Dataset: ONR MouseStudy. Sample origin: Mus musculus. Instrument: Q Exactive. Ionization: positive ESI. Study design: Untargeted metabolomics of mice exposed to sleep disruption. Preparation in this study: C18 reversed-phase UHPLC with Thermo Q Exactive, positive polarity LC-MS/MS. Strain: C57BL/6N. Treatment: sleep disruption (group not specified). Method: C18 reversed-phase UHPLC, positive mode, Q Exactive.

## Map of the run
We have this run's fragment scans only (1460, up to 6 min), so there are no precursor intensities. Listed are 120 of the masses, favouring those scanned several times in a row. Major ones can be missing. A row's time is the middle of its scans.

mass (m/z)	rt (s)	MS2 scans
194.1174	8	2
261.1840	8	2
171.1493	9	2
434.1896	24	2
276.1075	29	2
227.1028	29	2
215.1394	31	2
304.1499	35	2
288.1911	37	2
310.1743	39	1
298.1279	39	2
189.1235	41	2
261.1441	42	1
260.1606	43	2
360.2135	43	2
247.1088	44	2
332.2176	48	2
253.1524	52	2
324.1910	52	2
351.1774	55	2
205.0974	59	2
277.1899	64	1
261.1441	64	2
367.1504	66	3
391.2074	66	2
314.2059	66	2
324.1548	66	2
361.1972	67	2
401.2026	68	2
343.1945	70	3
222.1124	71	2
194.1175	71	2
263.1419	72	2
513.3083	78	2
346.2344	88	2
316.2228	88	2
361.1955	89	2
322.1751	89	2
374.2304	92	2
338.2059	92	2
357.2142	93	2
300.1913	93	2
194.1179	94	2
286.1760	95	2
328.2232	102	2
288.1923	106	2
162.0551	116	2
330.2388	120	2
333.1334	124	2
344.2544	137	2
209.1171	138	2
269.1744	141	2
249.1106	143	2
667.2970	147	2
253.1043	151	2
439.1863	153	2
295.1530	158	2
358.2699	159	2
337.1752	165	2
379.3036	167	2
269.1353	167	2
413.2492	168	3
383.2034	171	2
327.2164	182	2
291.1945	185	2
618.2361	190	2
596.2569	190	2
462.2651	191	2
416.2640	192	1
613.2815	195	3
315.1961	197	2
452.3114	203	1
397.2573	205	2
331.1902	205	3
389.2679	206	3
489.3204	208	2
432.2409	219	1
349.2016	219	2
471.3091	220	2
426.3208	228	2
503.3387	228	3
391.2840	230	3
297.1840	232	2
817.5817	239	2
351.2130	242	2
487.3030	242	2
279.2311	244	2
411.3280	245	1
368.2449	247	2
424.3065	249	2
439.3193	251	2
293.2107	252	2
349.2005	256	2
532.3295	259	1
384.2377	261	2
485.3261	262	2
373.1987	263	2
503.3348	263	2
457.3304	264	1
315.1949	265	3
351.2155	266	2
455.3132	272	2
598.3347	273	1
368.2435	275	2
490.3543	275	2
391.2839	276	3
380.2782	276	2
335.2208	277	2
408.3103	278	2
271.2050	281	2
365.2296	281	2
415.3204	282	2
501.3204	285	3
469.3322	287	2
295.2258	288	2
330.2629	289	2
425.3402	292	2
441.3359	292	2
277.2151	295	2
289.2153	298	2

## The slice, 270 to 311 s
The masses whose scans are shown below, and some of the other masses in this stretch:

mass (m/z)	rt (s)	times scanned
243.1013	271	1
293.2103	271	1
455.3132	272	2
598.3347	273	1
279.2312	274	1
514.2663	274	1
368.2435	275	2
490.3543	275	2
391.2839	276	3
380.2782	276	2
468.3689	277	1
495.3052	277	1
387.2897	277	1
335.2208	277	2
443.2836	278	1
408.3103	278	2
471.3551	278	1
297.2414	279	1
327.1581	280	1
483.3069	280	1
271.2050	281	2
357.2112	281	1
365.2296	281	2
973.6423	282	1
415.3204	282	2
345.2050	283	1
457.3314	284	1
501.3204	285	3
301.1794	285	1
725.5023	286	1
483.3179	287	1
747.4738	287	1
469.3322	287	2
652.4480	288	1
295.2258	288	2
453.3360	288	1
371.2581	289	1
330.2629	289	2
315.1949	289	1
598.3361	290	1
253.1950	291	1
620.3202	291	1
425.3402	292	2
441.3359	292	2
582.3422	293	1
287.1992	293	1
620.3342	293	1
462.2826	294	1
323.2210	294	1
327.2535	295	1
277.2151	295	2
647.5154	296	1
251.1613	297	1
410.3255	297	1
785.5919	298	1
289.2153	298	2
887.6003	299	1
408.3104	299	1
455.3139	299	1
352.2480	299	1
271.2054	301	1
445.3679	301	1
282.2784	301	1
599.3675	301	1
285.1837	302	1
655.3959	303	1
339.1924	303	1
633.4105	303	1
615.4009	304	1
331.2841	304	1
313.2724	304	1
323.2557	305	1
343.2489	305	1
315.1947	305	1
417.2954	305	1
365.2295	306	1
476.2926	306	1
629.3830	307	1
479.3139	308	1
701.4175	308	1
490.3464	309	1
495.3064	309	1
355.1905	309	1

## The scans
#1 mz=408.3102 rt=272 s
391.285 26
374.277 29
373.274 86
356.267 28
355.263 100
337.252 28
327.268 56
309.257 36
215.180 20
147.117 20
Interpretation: Composition C24H42NO4+; not identified further. Confidence 1.00.
Annotated peaks: 147.117 C11H15+; 215.180 C16H23+; 309.257 C23H33+; 327.268 C23H35O+; 337.252 C24H33O+; 355.263 C24H35O2+ (loss of 2 H2O + NH3); 373.274 C24H37O3+ (loss of H2O + NH3); 391.285 C24H39O4+ (loss of NH3)

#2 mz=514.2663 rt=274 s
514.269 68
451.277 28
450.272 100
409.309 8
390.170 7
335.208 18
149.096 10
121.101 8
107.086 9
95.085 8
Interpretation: Fragments with one fitting formula: 149.096 C10H13O+, 107.086 C8H11+, 95.085 C7H11+.

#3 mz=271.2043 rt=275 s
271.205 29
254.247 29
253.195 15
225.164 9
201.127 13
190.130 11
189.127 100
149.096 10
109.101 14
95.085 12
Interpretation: Composition C19H27O+; not identified further. May be an in-source fragment. Confidence 1.00.
Annotated peaks: 95.085 C7H11+; 109.101 C8H13+; 149.096 C10H13O+; 189.127 C13H17O+ (loss of C6H10); 201.127 C14H17O+ (loss of C5H10); 225.164 C17H21+ (loss of C2H6O); 253.195 C19H25+ (loss of H2O); 271.205 precursor

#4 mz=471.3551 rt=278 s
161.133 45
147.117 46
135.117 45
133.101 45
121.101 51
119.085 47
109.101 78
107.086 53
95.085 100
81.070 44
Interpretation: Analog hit: a known compound | CC(CCCNc1ccc(O)cc1)C1CCC2C3CC(O)C4CC(O)CCC4(C)C3CCC12C | [M+H]+ | delta +0.9952 | +N -CH. That gives C29H46N2O3 ([M+H]+). The formula is firmer than the structure.
Annotated peaks: 81.070 C6H9+; 95.085 C7H11+; 107.086 C8H11+; 109.101 C8H13+; 119.085 C9H11+; 135.117 C10H15+; 147.117 C11H15+; 161.133 C12H17+

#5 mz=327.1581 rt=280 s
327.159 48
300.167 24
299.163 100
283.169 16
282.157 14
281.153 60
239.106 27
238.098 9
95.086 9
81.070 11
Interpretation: Composition C20H23O4+; not identified further. Confidence 1.00.
Annotated peaks: 81.070 C6H9+; 95.086 C7H11+; 239.106 C16H15O2+ (loss of C4H8O2); 281.153 C19H21O2+ (loss of CH2O2); 283.169 C19H23O2+ (loss of CO2); 299.163 C19H23O3+ (loss of CO); 327.159 precursor
Structure candidates for C20H22O4 [M+H]+, most likely first: 23% triptonolide, CC(C)c1ccc2c(c1O)C(=O)CC1C3=C(CCC21C)C(=O)OC3; 11% CC(C)C1=CC2=CC3OC(=O)C4(C)CCC=C(C2=C(O)C1=O)C34C; 9% CC(C)c1cc2c(cc1O)C1(C)CCCC3(C)C(=O)OC(=C31)C2=O; 5% Triptoquinonide, CC(C)C1=CC(=O)C2=C(CCC3C4=C(CCC23C)C(=O)OC4)C1=O; 52% other

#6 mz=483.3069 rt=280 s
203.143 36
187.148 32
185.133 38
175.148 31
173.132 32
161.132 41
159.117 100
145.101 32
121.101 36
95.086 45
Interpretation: Composition C30H43O5+; not identified further. Confidence 0.99.
Annotated peaks: 95.086 C7H11+; 145.101 C11H13+; 159.117 C12H15+; 161.132 C12H17+; 173.132 C13H17+; 175.148 C13H19+; 185.133 C14H17+; 187.148 C14H19+; 203.143 C14H19O+

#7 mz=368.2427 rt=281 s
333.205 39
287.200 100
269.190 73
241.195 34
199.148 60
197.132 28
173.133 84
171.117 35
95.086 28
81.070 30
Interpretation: Likely formula C20H30O5 ([M+NH4]+, ion C20H34NO5+). This scan alone may not settle the call. Confidence 0.88.
Annotated peaks: 81.070 C6H9+; 95.086 C7H11+; 171.117 C13H15+; 173.133 C13H17+; 197.132 C15H17+; 199.148 C15H19+; 241.195 C18H25+; 269.190 C19H25O+; 287.200 C19H27O2+; 333.205 C20H29O4+ (loss of H2O + NH3)

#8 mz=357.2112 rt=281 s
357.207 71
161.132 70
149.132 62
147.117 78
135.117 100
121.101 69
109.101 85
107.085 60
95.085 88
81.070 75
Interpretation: Fragments with one fitting formula: 161.132 C12H17+, 149.132 C11H17+, 147.117 C11H15+, 135.117 C10H15+, 109.101 C8H13+, 107.085 C8H11+, 95.085 C7H11+, 81.070 C6H9+. Tentative formulas, best first: C19H33O4S+, score 0.23.

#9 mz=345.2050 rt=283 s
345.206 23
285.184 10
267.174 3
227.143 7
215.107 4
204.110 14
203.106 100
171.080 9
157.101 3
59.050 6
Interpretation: Likely formula C21H28O4 ([M+H]+, ion C21H29O4+). Confidence 0.97. Likely class: Prenol lipids.
Annotated peaks: 59.050 C3H7O+; 171.080 C12H11O+; 203.106 C13H15O2+; 227.143 C16H19O+; 285.184 C19H25O2+ (loss of C2H4O2); 345.206 precursor
Structure candidates for C21H28O4 [M+H]+, most likely first: 38% Methyl 15-hydroxy-7-oxodehydroabietate, COC(=O)C1(C)CCCC2(C)c3ccc(C(C)(C)O)cc3C(=O)CC12; 27% COC(=O)C1(C)CCCC2(C)c3cc(OC)c(C(C)=O)cc3CCC12; 5% COC(=O)C1(C)CCCC2(C)c3cc(O)c(C(C)C)cc3C(=O)CC12; 30% other

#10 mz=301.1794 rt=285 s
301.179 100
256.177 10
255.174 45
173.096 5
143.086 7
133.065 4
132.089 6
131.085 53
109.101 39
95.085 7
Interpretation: Likely formula C19H24O3 ([M+H]+, ion C19H25O3+). Confidence 0.98.
Annotated peaks: 95.085 C7H11+; 109.101 C8H13+; 131.085 C10H11+; 133.065 C9H9O+; 143.086 C11H11+; 173.096 C12H13O+; 255.174 C18H23O+ (loss of CH2O2); 301.179 precursor
Structure candidates for C19H24O3 [M+H]+, most likely first: 49% Angustanoic acid G, CC(=O)c1ccc2c(c1)CCC1C(C)(C(=O)O)CCCC21C; 51% other

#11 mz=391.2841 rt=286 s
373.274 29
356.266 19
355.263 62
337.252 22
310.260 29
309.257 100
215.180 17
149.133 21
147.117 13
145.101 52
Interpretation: C24H38O4, seen as [M+H]+. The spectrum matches 12-Ketolithocholic acid, C12CC(=O)C3(C)C(C(C)CCC(=O)O)CCC3C1CCC1CC(O)CCC12C (MSI level 2).
Annotated peaks: 145.101 C11H13+; 147.117 C11H15+; 149.133 C11H17+; 215.180 C16H23+; 309.257 C23H33+; 337.252 C24H33O+ (loss of 3 H2O); 355.263 C24H35O2+ (loss of 2 H2O); 373.274 C24H37O3+ (loss of H2O)

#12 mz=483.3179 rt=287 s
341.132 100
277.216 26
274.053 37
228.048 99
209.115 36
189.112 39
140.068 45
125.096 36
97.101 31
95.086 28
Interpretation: Fragments with one fitting formula: 97.101 C7H13+, 95.086 C7H11+.

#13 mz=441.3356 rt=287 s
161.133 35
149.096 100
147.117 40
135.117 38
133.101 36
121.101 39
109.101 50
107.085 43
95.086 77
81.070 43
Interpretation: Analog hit: Trametenolic acid | CC(C)=CCCC(C(=O)O)C1CCC2(C)C3=C(CCC12C)C1(C)CCC(O)C(C)(C)C1CC3 | [M+H-H2O]+ | delta +1.9793 | +O -CH2. Ion formula C29H45O3+. The link is tentative.
Annotated peaks: 81.070 C6H9+; 95.086 C7H11+; 107.085 C8H11+; 109.101 C8H13+; 135.117 C10H15+; 147.117 C11H15+; 149.096 C10H13O+; 161.133 C12H17+

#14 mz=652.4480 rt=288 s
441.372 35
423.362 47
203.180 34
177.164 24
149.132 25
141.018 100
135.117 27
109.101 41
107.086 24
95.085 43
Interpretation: Fragments with one fitting formula: 149.132 C11H17+, 135.117 C10H15+, 109.101 C8H13+, 107.086 C8H11+, 95.085 C7H11+.

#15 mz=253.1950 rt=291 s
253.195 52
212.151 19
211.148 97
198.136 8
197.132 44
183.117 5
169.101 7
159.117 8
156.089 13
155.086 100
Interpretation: Composition C19H25+; not identified further. Confidence 1.00.
Annotated peaks: 155.086 C12H11+ (loss of C7H14); 159.117 C12H15+ (loss of C7H10); 169.101 C13H13+ (loss of C6H12); 183.117 C14H15+ (loss of C5H10); 197.132 C15H17+ (loss of C4H8); 211.148 C16H19+ (loss of C3H6); 253.195 precursor

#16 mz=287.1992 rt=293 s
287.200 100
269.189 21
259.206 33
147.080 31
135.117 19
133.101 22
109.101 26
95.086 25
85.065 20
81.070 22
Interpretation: Composition C19H27O2+; not identified further. May be an in-source fragment. Confidence 1.00.
Annotated peaks: 81.070 C6H9+; 85.065 C5H9O+; 95.086 C7H11+; 109.101 C8H13+; 135.117 C10H15+; 147.080 C10H11O+; 259.206 C18H27O+ (loss of CO); 269.189 C19H25O+ (loss of H2O); 287.200 precursor

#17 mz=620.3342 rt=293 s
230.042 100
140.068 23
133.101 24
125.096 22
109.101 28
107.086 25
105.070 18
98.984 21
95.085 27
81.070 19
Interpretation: Fragments with one fitting formula: 109.101 C8H13+, 107.086 C8H11+, 105.070 C8H9+, 95.085 C7H11+, 81.070 C6H9+.

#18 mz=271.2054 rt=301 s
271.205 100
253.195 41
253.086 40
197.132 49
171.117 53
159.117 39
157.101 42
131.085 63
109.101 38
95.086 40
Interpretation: Composition C19H27O+; not identified further. Confidence 1.00.
Annotated peaks: 95.086 C7H11+; 109.101 C8H13+; 131.085 C10H11+; 157.101 C12H13+; 159.117 C12H15+; 171.117 C13H15+; 197.132 C15H17+ (loss of C4H10O); 253.195 C19H25+ (loss of H2O); 271.205 precursor

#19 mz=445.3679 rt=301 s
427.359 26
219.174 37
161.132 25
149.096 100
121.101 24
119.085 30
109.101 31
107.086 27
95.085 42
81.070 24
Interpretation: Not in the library, but it fragments like Allobetulin (CC1(C)CCC23CCC4(C)C(CCC5C6(C)CCC(O)C(C)(C)C6CCC54C)C2C1OC3) offset by +1.9793 = +O -CH2. Likely C29H48O3, observed as [M+H]+. Treat the relationship as a lead only.
Annotated peaks: 81.070 C6H9+; 95.085 C7H11+; 107.086 C8H11+; 109.101 C8H13+; 119.085 C9H11+; 149.096 C10H13O+; 161.132 C12H17+; 219.174 C15H23O+; 427.359 C29H47O2+ (loss of H2O)

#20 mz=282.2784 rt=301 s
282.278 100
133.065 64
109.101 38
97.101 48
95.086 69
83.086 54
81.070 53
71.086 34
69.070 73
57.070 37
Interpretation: Composition C18H36NO+; not identified further. Confidence 1.00.
Annotated peaks: 57.070 C4H9+; 69.070 C5H9+; 71.086 C5H11+; 81.070 C6H9+; 83.086 C6H11+; 95.086 C7H11+; 97.101 C7H13+; 109.101 C8H13+; 282.278 precursor

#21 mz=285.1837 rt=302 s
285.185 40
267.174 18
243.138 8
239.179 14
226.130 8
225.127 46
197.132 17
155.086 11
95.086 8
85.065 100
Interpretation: Best ion formula, uncertain: C19H25O2+. Confidence 0.79.
Annotated peaks: 85.065 C5H9O+; 95.086 C7H11+; 155.086 C12H11+; 197.132 C15H17+ (loss of C4H8O2); 225.127 C16H17O+ (loss of C3H8O); 239.179 C18H23+ (loss of CH2O2); 243.138 C16H19O2+ (loss of C3H6); 267.174 C19H23O+ (loss of H2O); 285.185 precursor

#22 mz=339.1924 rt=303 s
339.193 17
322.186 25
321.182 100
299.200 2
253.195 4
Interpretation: Likely formula C20H28O3 ([M+Na]+, ion C20H28NaO3+). Confidence 0.92.
Annotated peaks: 253.195 C19H25+ (loss of CH3NaO3); 321.182 C20H26NaO2+ (loss of H2O); 339.193 precursor
Structure candidates for C20H28O3 [M+Na]+, most likely first: 47% CC(C)(O)c1ccc2c(c1)CCC1C(C)(C(=O)O)CCCC21C; 10% CC(C)c1ccc2c(c1)C(O)CC1C(C)(C(=O)O)CCCC21C; 43% other

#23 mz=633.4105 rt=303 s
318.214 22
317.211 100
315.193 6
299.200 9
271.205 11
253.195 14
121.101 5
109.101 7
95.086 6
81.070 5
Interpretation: Appears at about the same time as scan 22, and the two masses fit one molecule, C20H28O3, as [M+Na]+ there and [2M+H]+ here. The ion is then C40H57O6+.
Annotated peaks: 81.070 C6H9+; 95.086 C7H11+; 109.101 C8H13+; 253.195 C19H25+; 271.205 C19H27O+; 299.200 C20H27O2+; 317.211 C20H29O3+

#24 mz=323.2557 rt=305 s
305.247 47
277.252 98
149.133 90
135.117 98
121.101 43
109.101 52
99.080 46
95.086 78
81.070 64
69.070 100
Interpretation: Likely formula C20H34O3 ([M+H]+, ion C20H35O3+). Confidence 0.87.
Annotated peaks: 69.070 C5H9+; 81.070 C6H9+; 95.086 C7H11+; 99.080 C6H11O+; 109.101 C8H13+; 135.117 C10H15+; 149.133 C11H17+; 277.252 C19H33O+ (loss of CH2O2); 305.247 C20H33O2+ (loss of H2O)
Structure candidates for C20H34O3 [M+H]+, most likely first: 13% Imbricatolic Acid, C=C1CCC2C(C)(C(=O)O)CCCC2(C)C1CCC(C)CCO; 87% other

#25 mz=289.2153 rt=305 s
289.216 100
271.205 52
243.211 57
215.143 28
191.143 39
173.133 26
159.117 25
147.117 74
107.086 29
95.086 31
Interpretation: Composition C19H29O2+; not identified further. Confidence 1.00.
Annotated peaks: 95.086 C7H11+; 107.086 C8H11+; 147.117 C11H15+; 159.117 C12H15+; 173.133 C13H17+; 191.143 C13H19O+ (loss of C6H10O); 215.143 C15H19O+ (loss of C4H10O); 243.211 C18H27+ (loss of CH2O2); 271.205 C19H27O+ (loss of H2O); 289.216 precursor

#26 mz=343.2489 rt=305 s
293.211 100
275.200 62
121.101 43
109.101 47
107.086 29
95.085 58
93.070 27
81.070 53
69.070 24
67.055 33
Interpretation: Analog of methyl (2E,6E,10R)-10,11-dihydroxy-3,7,11-trimethyldodeca-2,6-dienoate (COC(=O)C=C(C)CCC=C(C)CCC(O)C(C)(C)O); mass difference +58.0419, +C3H6O. Formula C19H34O5, [M+H]+. The scaffold is a hypothesis.
Annotated peaks: 67.055 C5H7+; 69.070 C5H9+; 81.070 C6H9+; 93.070 C7H9+; 95.085 C7H11+; 107.086 C8H11+; 109.101 C8H13+; 275.200 C18H27O2+; 293.211 C18H29O3+

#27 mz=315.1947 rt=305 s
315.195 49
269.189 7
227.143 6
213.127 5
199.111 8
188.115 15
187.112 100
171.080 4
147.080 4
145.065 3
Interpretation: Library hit: 1,4a-dimethyl-9-oxo-7-propan-2-yl-3,4,10,10a-tetrahydro-2H-phenanthrene-1-carboxylic acid; C20H26O3; [M+H]+; CC(C)c1ccc2c(c1)C(=O)CC1C(C)(C(=O)O)CCCC21C. No standard was run, so an isomer is possible.
Annotated peaks: 145.065 C10H9O+; 147.080 C10H11O+; 171.080 C12H11O+; 187.112 C13H15O+; 199.111 C14H15O+; 213.127 C15H17O+; 227.143 C16H19O+ (loss of C4H8O2); 269.189 C19H25O+ (loss of CH2O2); 315.195 precursor

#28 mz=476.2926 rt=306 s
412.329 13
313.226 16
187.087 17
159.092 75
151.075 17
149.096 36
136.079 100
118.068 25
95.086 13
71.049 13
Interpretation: Likely formula C26H41N3O3S ([M+H]+, ion C26H42N3O3S+). Confidence 0.86.
Annotated peaks: 71.049 C4H7O+; 95.086 C7H11+; 118.068 C5H12NS+; 136.079 C5H14NOS+; 149.096 C10H13O+; 151.075 C9H11O2+; 159.092 C10H11N2+; 187.087 C11H11N2O+; 313.226 C20H29N2O+
Structure candidates for C26H41N3O3S [M+H]+, most likely first: 18% CCCCCCCCCC(=O)NC(Cc1c[nH]c2ccccc12)C(=O)NC(CO)CCSC (in silico); 82% other

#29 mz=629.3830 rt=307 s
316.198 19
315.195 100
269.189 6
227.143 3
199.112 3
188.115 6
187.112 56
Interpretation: Elutes with scan 27, and together they fit one molecule, C20H26O3, as [M+H]+ there and [2M+H]+ here. So this ion is probably C40H53O6+.
Annotated peaks: 187.112 C13H15O+; 269.189 C19H25O+; 315.195 C20H27O3+

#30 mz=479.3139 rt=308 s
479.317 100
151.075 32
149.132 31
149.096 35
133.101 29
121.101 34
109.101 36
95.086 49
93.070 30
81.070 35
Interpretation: Likely formula C29H44O4 ([M+Na]+, ion C29H44NaO4+). This ion alone may not settle the call. Confidence 0.90.
Annotated peaks: 81.070 C6H9+; 93.070 C7H9+; 95.086 C7H11+; 109.101 C8H13+; 149.096 C10H13O+; 149.132 C11H17+; 151.075 C9H11O2+; 479.317 precursor

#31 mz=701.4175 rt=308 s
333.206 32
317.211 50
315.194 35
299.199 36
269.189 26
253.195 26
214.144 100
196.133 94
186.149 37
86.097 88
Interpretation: Fragments with one fitting formula: 86.097 C5H12N+.

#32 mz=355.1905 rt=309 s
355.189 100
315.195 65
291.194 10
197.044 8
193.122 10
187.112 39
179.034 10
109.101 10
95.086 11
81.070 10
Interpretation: Best ion formula, uncertain: C22H27O4+. Confidence 0.57.
Annotated peaks: 81.070 C6H9+; 95.086 C7H11+; 109.101 C8H13+; 179.034 C9H7O4+; 187.112 C13H15O+; 193.122 C12H17O2+; 355.189 precursor
Structure candidates for C22H26O4 [M+H]+, most likely first: 14% 2,2-dimethyl-5-(2-phenyl-2-adamantyl)-1,3-dioxane-4,6-dione, CC1(C)OC(=O)C(C2(c3ccccc3)C3CC4CC(C3)CC2C4)C(=O)O1; 86% other

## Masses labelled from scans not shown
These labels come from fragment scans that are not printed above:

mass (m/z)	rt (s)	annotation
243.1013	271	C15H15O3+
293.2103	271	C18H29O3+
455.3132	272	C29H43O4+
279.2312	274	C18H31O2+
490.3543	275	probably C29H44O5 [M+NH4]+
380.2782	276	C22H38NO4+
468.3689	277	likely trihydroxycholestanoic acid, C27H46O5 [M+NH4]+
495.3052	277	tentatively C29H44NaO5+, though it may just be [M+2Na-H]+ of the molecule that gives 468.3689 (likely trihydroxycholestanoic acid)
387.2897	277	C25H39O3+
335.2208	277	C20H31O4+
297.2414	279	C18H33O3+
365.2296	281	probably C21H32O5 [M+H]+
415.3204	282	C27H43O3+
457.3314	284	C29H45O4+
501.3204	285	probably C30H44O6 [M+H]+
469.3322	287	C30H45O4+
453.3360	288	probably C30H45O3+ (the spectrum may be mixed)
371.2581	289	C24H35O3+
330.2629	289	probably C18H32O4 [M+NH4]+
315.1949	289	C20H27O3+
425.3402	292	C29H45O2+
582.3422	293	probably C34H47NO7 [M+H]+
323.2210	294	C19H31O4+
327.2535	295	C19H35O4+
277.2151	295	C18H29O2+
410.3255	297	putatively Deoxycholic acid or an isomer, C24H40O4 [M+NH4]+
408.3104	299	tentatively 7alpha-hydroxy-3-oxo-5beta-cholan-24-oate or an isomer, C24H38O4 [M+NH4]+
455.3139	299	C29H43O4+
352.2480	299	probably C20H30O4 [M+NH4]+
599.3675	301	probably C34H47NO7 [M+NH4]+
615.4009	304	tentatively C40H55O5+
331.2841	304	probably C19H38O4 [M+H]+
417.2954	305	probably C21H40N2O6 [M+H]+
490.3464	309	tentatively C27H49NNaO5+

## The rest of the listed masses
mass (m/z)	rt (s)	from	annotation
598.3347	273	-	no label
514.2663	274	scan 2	no label
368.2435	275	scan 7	probably C20H30O5 [M+NH4]+
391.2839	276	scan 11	putatively 12-Ketolithocholic acid, C24H38O4 [M+H]+
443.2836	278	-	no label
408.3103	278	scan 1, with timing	probably [M+NH4]+ of the molecule that gives 391.2839 (putatively 12-Ketolithocholic acid)
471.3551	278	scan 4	probably C29H46N2O3 [M+H]+
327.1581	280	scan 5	C20H23O4+
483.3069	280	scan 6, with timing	probably [M+H-H2O]+ of the molecule that gives 501.3204 (C30H44O6)
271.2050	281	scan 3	C19H27O+
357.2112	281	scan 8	no label
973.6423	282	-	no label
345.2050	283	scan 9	probably C21H28O4 [M+H]+
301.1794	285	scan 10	probably C19H24O3 [M+H]+
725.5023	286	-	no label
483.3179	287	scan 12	no label
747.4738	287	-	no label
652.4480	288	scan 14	no label
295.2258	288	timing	probably [M+H-H2O]+ of the molecule that gives 330.2629 (C18H32O4)
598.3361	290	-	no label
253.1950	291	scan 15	C19H25+
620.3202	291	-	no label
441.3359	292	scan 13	C29H45O3+
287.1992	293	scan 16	C19H27O2+
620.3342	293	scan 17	no label
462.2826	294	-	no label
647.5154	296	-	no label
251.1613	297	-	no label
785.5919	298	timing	probably [2M+H]+ of the molecule that gives 410.3255 (putatively Deoxycholic acid or an isomer)
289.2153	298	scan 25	C19H29O2+
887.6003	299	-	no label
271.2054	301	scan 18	C19H27O+
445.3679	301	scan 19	probably C29H48O3 [M+H]+
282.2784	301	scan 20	C18H36NO+
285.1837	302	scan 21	tentatively C19H25O2+
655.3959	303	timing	probably [2M+Na]+ of the molecule that gives 339.1924 (C20H28O3)
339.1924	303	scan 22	probably C20H28O3 [M+Na]+
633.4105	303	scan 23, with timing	probably [2M+H]+ of the molecule that gives 339.1924 (C20H28O3)
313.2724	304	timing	probably [M+H-H2O]+ of the molecule that gives 331.2841 (C19H38O4)
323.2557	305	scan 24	probably C20H34O3 [M+H]+
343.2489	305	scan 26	probably C19H34O5 [M+H]+
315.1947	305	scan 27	putatively 1,4a-dimethyl-9-oxo-7-propan-2-yl-3,4,10,10a-tetrahydro-2H-phenanthrene-1-carboxylic acid, C20H26O3 [M+H]+
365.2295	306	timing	probably [M+Na]+ of the molecule that gives 343.2489 (C19H34O5)
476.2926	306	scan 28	probably C26H41N3O3S [M+H]+
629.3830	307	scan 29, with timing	probably [2M+H]+ of the molecule that gives 315.1947 (C20H26O3)
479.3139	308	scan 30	probably C29H44O4 [M+Na]+
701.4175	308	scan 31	no label
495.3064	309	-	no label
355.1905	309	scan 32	tentatively C22H27O4+

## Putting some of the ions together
- At 276 s, 2 masses probably come from one molecule, putatively 12-Ketolithocholic acid (C24H38O4): 391.2839 [M+H]+ and 408.3103 [M+NH4]+.
- At 285 s, 2 masses probably come from one molecule, C30H44O6: 501.3204 [M+H]+ and 483.3069 [M+H-H2O]+.
- At 289 s, 2 masses probably come from one molecule, C18H32O4: 330.2629 [M+NH4]+ and 295.2258 [M+H-H2O]+.
- At 297 s, 2 masses probably come from one molecule, putatively Deoxycholic acid or an isomer (C24H40O4): 410.3255 [M+NH4]+ and 785.5919 [2M+H]+.
- At 303 s, 3 masses probably come from one molecule, C20H28O3: 339.1924 [M+Na]+, 633.4105 [2M+H]+ and 655.3959 [2M+Na]+.
- At 304 s, 2 masses probably come from one molecule, C19H38O4: 331.2841 [M+H]+ and 313.2724 [M+H-H2O]+.
- At 305 s, 2 masses probably come from one molecule, C19H34O5: 343.2489 [M+H]+ and 365.2295 [M+Na]+.
- At 305 s, 2 masses probably come from one molecule, putatively 1,4a-dimethyl-9-oxo-7-propan-2-yl-3,4,10,10a-tetrahydro-2H-phenanthrene-1-carboxylic acid (C20H26O3): 315.1947 [M+H]+ and 629.3830 [2M+H]+.